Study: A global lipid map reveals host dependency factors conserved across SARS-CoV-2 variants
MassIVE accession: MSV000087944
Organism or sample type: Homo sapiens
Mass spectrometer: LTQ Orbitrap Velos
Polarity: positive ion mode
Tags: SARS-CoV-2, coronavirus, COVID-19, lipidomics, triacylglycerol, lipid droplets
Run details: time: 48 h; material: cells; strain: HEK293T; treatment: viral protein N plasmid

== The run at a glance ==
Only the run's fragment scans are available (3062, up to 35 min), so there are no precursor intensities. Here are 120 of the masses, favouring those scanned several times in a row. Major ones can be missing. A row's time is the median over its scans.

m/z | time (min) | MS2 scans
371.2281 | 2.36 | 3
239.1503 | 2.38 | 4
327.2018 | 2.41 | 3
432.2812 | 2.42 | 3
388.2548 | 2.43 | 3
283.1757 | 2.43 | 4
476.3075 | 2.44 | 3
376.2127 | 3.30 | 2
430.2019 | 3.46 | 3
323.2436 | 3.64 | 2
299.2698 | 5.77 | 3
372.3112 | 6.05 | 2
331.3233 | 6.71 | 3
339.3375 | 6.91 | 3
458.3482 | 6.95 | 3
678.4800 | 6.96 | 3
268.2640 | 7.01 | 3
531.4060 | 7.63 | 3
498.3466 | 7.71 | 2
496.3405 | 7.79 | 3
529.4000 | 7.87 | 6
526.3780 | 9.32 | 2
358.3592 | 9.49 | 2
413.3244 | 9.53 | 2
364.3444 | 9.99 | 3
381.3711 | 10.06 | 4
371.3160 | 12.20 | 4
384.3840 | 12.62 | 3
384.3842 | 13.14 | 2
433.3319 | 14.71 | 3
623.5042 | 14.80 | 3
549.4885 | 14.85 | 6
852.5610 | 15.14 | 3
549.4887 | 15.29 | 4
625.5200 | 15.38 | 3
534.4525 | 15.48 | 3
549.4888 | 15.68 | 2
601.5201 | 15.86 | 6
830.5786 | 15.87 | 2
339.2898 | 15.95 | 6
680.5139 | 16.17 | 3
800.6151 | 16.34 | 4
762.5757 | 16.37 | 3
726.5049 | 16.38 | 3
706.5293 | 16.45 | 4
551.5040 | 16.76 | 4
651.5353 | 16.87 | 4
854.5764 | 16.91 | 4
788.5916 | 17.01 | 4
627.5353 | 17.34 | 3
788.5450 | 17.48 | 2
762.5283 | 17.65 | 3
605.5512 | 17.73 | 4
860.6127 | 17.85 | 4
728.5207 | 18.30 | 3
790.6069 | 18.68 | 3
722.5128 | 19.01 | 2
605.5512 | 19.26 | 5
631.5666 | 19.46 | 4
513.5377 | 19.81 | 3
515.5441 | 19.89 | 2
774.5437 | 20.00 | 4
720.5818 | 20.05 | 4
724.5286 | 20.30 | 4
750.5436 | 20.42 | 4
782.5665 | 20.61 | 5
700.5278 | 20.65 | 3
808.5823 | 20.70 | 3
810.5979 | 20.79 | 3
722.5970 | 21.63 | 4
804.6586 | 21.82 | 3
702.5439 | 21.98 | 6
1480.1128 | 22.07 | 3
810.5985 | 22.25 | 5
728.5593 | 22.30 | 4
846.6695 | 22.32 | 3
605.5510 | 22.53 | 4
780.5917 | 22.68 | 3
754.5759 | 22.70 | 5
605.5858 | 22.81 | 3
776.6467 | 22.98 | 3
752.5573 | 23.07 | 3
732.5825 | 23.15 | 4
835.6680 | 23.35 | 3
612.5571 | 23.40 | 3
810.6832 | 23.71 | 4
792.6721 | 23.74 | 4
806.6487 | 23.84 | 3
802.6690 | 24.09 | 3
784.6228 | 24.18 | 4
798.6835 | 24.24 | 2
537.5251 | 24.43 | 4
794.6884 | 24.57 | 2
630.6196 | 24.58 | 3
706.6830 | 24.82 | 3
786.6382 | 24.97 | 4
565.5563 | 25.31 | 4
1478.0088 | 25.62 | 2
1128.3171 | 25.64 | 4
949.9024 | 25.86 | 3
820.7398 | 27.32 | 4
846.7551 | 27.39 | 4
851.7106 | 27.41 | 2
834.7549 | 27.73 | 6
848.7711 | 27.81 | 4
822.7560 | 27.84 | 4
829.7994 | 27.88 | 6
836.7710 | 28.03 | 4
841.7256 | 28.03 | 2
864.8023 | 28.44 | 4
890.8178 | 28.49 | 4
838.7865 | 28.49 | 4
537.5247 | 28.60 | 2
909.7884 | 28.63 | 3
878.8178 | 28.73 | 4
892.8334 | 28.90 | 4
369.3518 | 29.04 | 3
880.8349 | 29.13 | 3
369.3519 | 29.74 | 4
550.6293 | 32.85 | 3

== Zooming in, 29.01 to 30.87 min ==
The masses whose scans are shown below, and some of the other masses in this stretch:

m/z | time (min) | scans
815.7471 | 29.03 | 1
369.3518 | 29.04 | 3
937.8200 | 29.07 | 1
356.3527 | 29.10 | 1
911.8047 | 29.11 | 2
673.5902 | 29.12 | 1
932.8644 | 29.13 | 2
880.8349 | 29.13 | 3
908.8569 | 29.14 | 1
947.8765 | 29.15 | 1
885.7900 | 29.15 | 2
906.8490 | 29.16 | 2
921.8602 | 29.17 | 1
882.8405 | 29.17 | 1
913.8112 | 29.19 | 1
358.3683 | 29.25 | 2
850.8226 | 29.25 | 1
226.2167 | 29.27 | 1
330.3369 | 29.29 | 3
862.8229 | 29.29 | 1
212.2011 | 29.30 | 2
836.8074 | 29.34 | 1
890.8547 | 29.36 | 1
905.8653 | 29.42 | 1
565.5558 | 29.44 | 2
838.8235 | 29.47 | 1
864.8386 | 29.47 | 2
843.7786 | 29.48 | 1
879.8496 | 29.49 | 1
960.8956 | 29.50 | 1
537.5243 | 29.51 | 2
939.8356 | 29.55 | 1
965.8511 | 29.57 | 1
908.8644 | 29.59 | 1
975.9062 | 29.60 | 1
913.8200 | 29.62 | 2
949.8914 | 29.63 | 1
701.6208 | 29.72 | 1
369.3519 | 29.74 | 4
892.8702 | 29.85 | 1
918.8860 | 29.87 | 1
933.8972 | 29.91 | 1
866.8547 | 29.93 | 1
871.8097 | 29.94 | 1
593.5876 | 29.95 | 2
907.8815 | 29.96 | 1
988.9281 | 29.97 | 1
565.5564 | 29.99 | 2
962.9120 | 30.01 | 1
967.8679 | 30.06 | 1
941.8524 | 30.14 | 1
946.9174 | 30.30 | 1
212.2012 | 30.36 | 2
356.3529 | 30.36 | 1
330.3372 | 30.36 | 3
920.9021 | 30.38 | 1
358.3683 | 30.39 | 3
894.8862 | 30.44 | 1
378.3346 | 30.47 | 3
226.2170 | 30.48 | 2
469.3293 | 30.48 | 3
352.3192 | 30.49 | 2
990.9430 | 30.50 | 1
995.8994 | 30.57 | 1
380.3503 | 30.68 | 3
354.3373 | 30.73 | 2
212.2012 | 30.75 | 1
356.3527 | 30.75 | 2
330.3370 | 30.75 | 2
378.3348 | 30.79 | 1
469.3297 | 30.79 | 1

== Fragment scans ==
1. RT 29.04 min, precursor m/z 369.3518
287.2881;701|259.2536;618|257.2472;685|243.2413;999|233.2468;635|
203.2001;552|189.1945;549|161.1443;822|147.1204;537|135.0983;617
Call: The ion is C27H45+. This scan alone may not settle the call. Much of the strong signal is not assigned to this ion.

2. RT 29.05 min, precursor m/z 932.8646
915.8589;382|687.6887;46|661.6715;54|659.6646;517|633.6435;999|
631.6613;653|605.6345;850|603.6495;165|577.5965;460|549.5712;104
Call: Tentative composition C59H114NO6+.

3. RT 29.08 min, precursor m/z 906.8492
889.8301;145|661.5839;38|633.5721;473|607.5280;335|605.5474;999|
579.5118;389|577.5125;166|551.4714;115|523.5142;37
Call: Tentative composition C57H112NO6+.

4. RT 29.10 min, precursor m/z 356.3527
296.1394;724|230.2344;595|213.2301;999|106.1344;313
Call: The ion is C22H46NO2+. Much of the strong signal is not assigned to this ion.

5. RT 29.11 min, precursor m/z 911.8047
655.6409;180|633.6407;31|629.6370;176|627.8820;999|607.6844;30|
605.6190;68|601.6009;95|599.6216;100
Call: The ion is C57H108NaO6+. This scan alone may not settle the call. Much of the strong signal is not assigned to this ion.

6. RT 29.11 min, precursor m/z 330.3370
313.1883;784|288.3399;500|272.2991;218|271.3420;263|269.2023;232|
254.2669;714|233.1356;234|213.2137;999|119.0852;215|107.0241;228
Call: Tentative composition C20H44NO2+. Much of the strong signal is not assigned to this ion.

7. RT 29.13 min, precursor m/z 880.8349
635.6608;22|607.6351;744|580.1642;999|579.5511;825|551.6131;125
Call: Tentative composition C55H110NO6+.

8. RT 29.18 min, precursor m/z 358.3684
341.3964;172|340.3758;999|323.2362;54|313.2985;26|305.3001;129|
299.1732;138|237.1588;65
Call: Tentative composition C22H48NO2+.

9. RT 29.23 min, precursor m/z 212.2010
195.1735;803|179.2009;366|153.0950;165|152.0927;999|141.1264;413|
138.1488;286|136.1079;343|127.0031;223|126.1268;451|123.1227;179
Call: Tentative composition C13H26NO+. Much of the strong signal is not assigned to this ion.

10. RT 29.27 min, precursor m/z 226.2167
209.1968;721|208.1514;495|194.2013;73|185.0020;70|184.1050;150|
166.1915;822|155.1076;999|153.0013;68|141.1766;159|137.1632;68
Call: Tentative composition C14H28NO+. This scan alone may not settle the call. Much of the strong signal is not assigned to this ion.

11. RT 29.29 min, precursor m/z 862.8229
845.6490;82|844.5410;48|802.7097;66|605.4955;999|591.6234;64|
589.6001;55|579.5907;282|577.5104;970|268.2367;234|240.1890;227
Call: Tentative composition C55H108NO5+.

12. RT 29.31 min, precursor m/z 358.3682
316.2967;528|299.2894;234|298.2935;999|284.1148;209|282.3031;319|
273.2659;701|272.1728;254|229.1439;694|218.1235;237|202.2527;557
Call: Tentative composition C22H48NO2+.

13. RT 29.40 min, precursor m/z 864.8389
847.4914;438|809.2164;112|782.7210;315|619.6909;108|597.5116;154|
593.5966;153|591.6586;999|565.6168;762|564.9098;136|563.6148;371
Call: Tentative composition C55H110NO5+.

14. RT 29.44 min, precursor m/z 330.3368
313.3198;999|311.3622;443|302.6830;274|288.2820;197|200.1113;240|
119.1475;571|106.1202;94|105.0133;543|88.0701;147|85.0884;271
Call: Tentative composition C20H44NO2+. Much of the strong signal is not assigned to this ion.

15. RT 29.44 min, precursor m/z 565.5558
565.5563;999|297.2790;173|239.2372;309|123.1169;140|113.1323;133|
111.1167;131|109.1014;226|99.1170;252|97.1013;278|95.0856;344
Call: Ranked ion formulas (unconfirmed): C37H73O3+ 0.85. The first would be C37H72O3 as [M+H]+. If C37H73O3+: assigned ions: 297.2790 C19H37O2+, 239.2372 C16H31O+, 123.1169 C9H15+, 113.1323 C8H17+, 111.1167 C8H15+, 109.1014 C8H13+, 99.1170 C7H15+, 97.1013 C7H13+, 95.0856 C7H11+. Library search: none.

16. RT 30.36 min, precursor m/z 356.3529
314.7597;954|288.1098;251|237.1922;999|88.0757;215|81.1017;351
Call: The ion is C22H46NO2+. Much of the strong signal is not assigned to this ion.

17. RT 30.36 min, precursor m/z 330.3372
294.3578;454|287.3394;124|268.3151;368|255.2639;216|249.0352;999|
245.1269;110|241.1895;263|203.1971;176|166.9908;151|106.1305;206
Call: Tentative composition C20H44NO2+. Much of the strong signal is not assigned to this ion.

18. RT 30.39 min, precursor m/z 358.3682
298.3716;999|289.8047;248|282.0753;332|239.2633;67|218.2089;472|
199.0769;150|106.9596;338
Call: Tentative composition C22H48NO2+. Much of the strong signal is not assigned to this ion.

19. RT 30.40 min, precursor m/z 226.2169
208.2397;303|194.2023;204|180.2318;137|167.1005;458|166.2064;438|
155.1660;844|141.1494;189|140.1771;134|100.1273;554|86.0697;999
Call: Tentative composition C14H28NO+. This scan alone may not settle the call. Much of the strong signal is not assigned to this ion.

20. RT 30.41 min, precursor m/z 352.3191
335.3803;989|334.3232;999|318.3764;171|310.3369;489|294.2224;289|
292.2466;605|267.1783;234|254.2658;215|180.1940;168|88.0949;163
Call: Tentative composition C20H43NNaO2+. Another ion of the same compound would help confirm this. Much of the strong signal is not assigned to this ion.

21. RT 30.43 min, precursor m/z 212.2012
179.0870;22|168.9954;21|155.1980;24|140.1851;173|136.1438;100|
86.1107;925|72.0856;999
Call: Tentative composition C13H26NO+. Much of the strong signal is not assigned to this ion.

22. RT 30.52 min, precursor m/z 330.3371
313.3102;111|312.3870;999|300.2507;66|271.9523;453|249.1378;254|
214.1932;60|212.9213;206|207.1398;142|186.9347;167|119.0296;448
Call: The ion is C20H44NO2+. Much of the strong signal is not assigned to this ion.

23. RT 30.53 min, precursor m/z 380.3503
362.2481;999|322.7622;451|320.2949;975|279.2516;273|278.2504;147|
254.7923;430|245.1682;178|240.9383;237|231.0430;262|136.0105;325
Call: Tentative composition C22H47NNaO2+. Another ion of the same compound would help confirm this. Much of the strong signal is not assigned to this ion.

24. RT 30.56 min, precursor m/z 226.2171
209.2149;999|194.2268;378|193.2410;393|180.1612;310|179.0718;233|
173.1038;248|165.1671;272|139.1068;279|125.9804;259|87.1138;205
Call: Tentative composition C14H28NO+. This scan alone may not settle the call. Much of the strong signal is not assigned to this ion.

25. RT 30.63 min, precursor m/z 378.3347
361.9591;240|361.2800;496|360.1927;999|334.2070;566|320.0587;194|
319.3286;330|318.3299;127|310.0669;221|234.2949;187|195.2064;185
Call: Tentative composition C22H45NNaO2+. Another ion of the same compound would help confirm this. Much of the strong signal is not assigned to this ion.

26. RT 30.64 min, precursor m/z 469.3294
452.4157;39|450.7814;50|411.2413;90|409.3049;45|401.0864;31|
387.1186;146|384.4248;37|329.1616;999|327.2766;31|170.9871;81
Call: Tentative composition C28H46NaO4+. This scan alone may not settle the call. Much of the strong signal is not assigned to this ion.

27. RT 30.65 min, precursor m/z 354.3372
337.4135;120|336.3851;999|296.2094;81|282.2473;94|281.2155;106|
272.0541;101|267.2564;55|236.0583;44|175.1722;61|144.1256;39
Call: Tentative composition C22H44NO2+. Much of the strong signal is not assigned to this ion.

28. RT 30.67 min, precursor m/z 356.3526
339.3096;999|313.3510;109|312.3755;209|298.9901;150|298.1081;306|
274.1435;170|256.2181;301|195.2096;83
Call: The ion is C22H46NO2+.

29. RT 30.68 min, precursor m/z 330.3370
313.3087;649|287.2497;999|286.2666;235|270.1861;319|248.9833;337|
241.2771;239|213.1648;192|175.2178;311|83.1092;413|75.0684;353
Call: The ion is C20H44NO2+. Much of the strong signal is not assigned to this ion.

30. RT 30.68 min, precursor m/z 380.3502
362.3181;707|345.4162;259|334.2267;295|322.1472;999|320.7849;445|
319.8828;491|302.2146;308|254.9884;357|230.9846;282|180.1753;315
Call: Tentative composition C22H47NNaO2+. Another ion of the same compound would help confirm this. Much of the strong signal is not assigned to this ion.

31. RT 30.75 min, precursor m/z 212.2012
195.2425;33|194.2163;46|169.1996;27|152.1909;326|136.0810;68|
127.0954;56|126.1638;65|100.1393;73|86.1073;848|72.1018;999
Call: The ion is C13H26NO+. This scan alone may not settle the call. Much of the strong signal is not assigned to this ion.

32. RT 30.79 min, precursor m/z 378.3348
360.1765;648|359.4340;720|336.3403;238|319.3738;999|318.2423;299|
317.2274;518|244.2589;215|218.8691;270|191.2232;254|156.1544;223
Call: Tentative composition C22H45NNaO2+. Another ion of the same compound would help confirm this. Much of the strong signal is not assigned to this ion.

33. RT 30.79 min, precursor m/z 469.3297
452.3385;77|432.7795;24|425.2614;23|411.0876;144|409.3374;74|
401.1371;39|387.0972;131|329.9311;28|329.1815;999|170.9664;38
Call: Tentative composition C28H46NaO4+. This scan alone may not settle the call. Much of the strong signal is not assigned to this ion.

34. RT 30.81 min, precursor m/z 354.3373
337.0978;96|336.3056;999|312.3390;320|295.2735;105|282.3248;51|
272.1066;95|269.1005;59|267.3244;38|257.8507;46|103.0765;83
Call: Tentative composition C22H44NO2+.

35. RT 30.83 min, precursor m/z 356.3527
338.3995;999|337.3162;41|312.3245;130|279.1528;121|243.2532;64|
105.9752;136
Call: The ion is C22H46NO2+. Much of the strong signal is not assigned to this ion.

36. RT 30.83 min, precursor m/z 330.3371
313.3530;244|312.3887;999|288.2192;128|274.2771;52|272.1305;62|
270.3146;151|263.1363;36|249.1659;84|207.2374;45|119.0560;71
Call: Tentative composition C20H44NO2+. Much of the strong signal is not assigned to this ion.

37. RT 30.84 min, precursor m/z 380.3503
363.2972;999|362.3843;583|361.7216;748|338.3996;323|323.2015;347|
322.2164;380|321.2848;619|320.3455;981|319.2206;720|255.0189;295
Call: Tentative composition C22H47NNaO2+. Another ion of the same compound would help confirm this. Much of the strong signal is not assigned to this ion.

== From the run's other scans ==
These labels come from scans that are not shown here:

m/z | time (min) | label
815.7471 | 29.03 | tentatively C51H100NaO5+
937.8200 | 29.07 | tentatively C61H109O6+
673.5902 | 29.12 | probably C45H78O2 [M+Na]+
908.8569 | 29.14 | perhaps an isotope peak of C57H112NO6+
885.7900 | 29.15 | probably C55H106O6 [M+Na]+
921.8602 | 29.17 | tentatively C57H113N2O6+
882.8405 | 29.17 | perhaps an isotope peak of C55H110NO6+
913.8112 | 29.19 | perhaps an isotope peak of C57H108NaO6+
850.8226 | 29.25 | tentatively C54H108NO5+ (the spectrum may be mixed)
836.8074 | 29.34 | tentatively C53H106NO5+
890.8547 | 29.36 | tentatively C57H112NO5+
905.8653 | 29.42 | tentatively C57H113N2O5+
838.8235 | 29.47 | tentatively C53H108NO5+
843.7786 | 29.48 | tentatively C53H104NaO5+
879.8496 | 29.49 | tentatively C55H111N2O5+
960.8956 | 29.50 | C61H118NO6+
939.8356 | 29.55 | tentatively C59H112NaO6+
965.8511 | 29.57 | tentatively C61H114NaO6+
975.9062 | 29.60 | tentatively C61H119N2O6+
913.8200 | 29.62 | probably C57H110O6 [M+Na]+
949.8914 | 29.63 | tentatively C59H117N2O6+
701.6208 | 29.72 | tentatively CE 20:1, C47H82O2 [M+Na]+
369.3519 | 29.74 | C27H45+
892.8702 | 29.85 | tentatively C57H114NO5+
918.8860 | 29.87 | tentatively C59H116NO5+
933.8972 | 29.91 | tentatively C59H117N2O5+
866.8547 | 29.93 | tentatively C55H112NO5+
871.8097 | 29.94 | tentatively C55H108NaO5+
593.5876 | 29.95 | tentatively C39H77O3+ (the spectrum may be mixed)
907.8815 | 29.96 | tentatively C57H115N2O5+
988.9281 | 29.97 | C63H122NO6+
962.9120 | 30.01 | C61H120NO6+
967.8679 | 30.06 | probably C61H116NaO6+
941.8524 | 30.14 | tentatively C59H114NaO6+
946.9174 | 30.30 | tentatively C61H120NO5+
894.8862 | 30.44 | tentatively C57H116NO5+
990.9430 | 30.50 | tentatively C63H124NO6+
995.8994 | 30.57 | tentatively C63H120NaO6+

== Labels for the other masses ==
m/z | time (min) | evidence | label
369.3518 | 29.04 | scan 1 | probably C27H45+ (the spectrum may be mixed)
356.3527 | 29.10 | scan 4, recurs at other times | probably C22H46NO2+ (the spectrum may be mixed) (perhaps background, or a peak's tail)
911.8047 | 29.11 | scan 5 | probably C57H108NaO6+ (the spectrum may be mixed)
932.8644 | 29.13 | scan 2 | tentatively C59H114NO6+
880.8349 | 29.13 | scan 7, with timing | probably [M+NH4]+ of the molecule that gives 885.7900 (C55H106O6)
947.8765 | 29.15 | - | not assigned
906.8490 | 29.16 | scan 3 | tentatively C57H112NO6+
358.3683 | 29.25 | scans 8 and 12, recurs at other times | tentatively C22H48NO2+ (perhaps background, or a peak's tail)
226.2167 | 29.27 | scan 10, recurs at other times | tentatively C14H28NO+ (the spectrum may be mixed) (perhaps background, or a peak's tail)
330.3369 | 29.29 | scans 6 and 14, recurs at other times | tentatively C20H44NO2+ (the spectrum may be mixed) (perhaps background, or a peak's tail)
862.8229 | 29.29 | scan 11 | tentatively C55H108NO5+
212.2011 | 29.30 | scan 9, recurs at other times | tentatively C13H26NO+ (the spectrum may be mixed) (perhaps background, or a peak's tail)
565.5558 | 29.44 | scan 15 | not assigned
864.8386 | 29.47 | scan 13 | tentatively C55H110NO5+
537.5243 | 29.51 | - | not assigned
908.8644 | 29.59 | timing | probably [M+NH4]+ of the molecule that gives 913.8200 (C57H110O6)
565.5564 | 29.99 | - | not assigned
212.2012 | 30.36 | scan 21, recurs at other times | tentatively C13H26NO+ (the spectrum may be mixed) (perhaps background, or a peak's tail)
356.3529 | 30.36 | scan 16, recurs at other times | probably C22H46NO2+ (the spectrum may be mixed) (perhaps background, or a peak's tail)
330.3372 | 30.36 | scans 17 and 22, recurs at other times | tentatively C20H44NO2+ (the spectrum may be mixed) (perhaps background, or a peak's tail)
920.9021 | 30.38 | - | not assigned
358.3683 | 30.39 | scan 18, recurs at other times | tentatively C22H48NO2+ (the spectrum may be mixed) (perhaps background, or a peak's tail)
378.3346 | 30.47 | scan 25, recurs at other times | tentatively C22H45NNaO2+ (the spectrum may be mixed) (perhaps background, or a peak's tail)
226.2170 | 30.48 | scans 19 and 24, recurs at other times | tentatively C14H28NO+ (the spectrum may be mixed) (perhaps background, or a peak's tail)
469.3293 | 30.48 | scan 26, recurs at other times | tentatively C28H46NaO4+ (the spectrum may be mixed) (perhaps background, or a peak's tail)
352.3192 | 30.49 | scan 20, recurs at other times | tentatively C20H43NNaO2+ (the spectrum may be mixed) (perhaps background, or a peak's tail)
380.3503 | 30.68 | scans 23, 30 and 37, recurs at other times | tentatively C22H47NNaO2+ (the spectrum may be mixed) (perhaps background, or a peak's tail)
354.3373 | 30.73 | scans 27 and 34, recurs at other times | tentatively C22H44NO2+ (the spectrum may be mixed) (perhaps background, or a peak's tail)
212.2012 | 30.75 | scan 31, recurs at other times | probably C13H26NO+ (the spectrum may be mixed) (perhaps background, or a peak's tail)
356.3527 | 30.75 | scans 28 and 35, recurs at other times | probably C22H46NO2+ (perhaps background, or a peak's tail)
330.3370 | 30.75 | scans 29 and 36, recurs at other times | probably C20H44NO2+ (the spectrum may be mixed) (perhaps background, or a peak's tail)
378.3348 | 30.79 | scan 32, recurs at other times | tentatively C22H45NNaO2+ (the spectrum may be mixed) (perhaps background, or a peak's tail)
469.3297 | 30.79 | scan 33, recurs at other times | tentatively C28H46NaO4+ (the spectrum may be mixed) (perhaps background, or a peak's tail)

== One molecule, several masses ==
- At 29.15 min, 2 masses probably come from one molecule, C55H106O6: 885.7900 [M+Na]+ and 880.8349 [M+NH4]+.
- At 29.62 min, 2 masses probably come from one molecule, C57H110O6: 913.8200 [M+Na]+ and 908.8644 [M+NH4]+.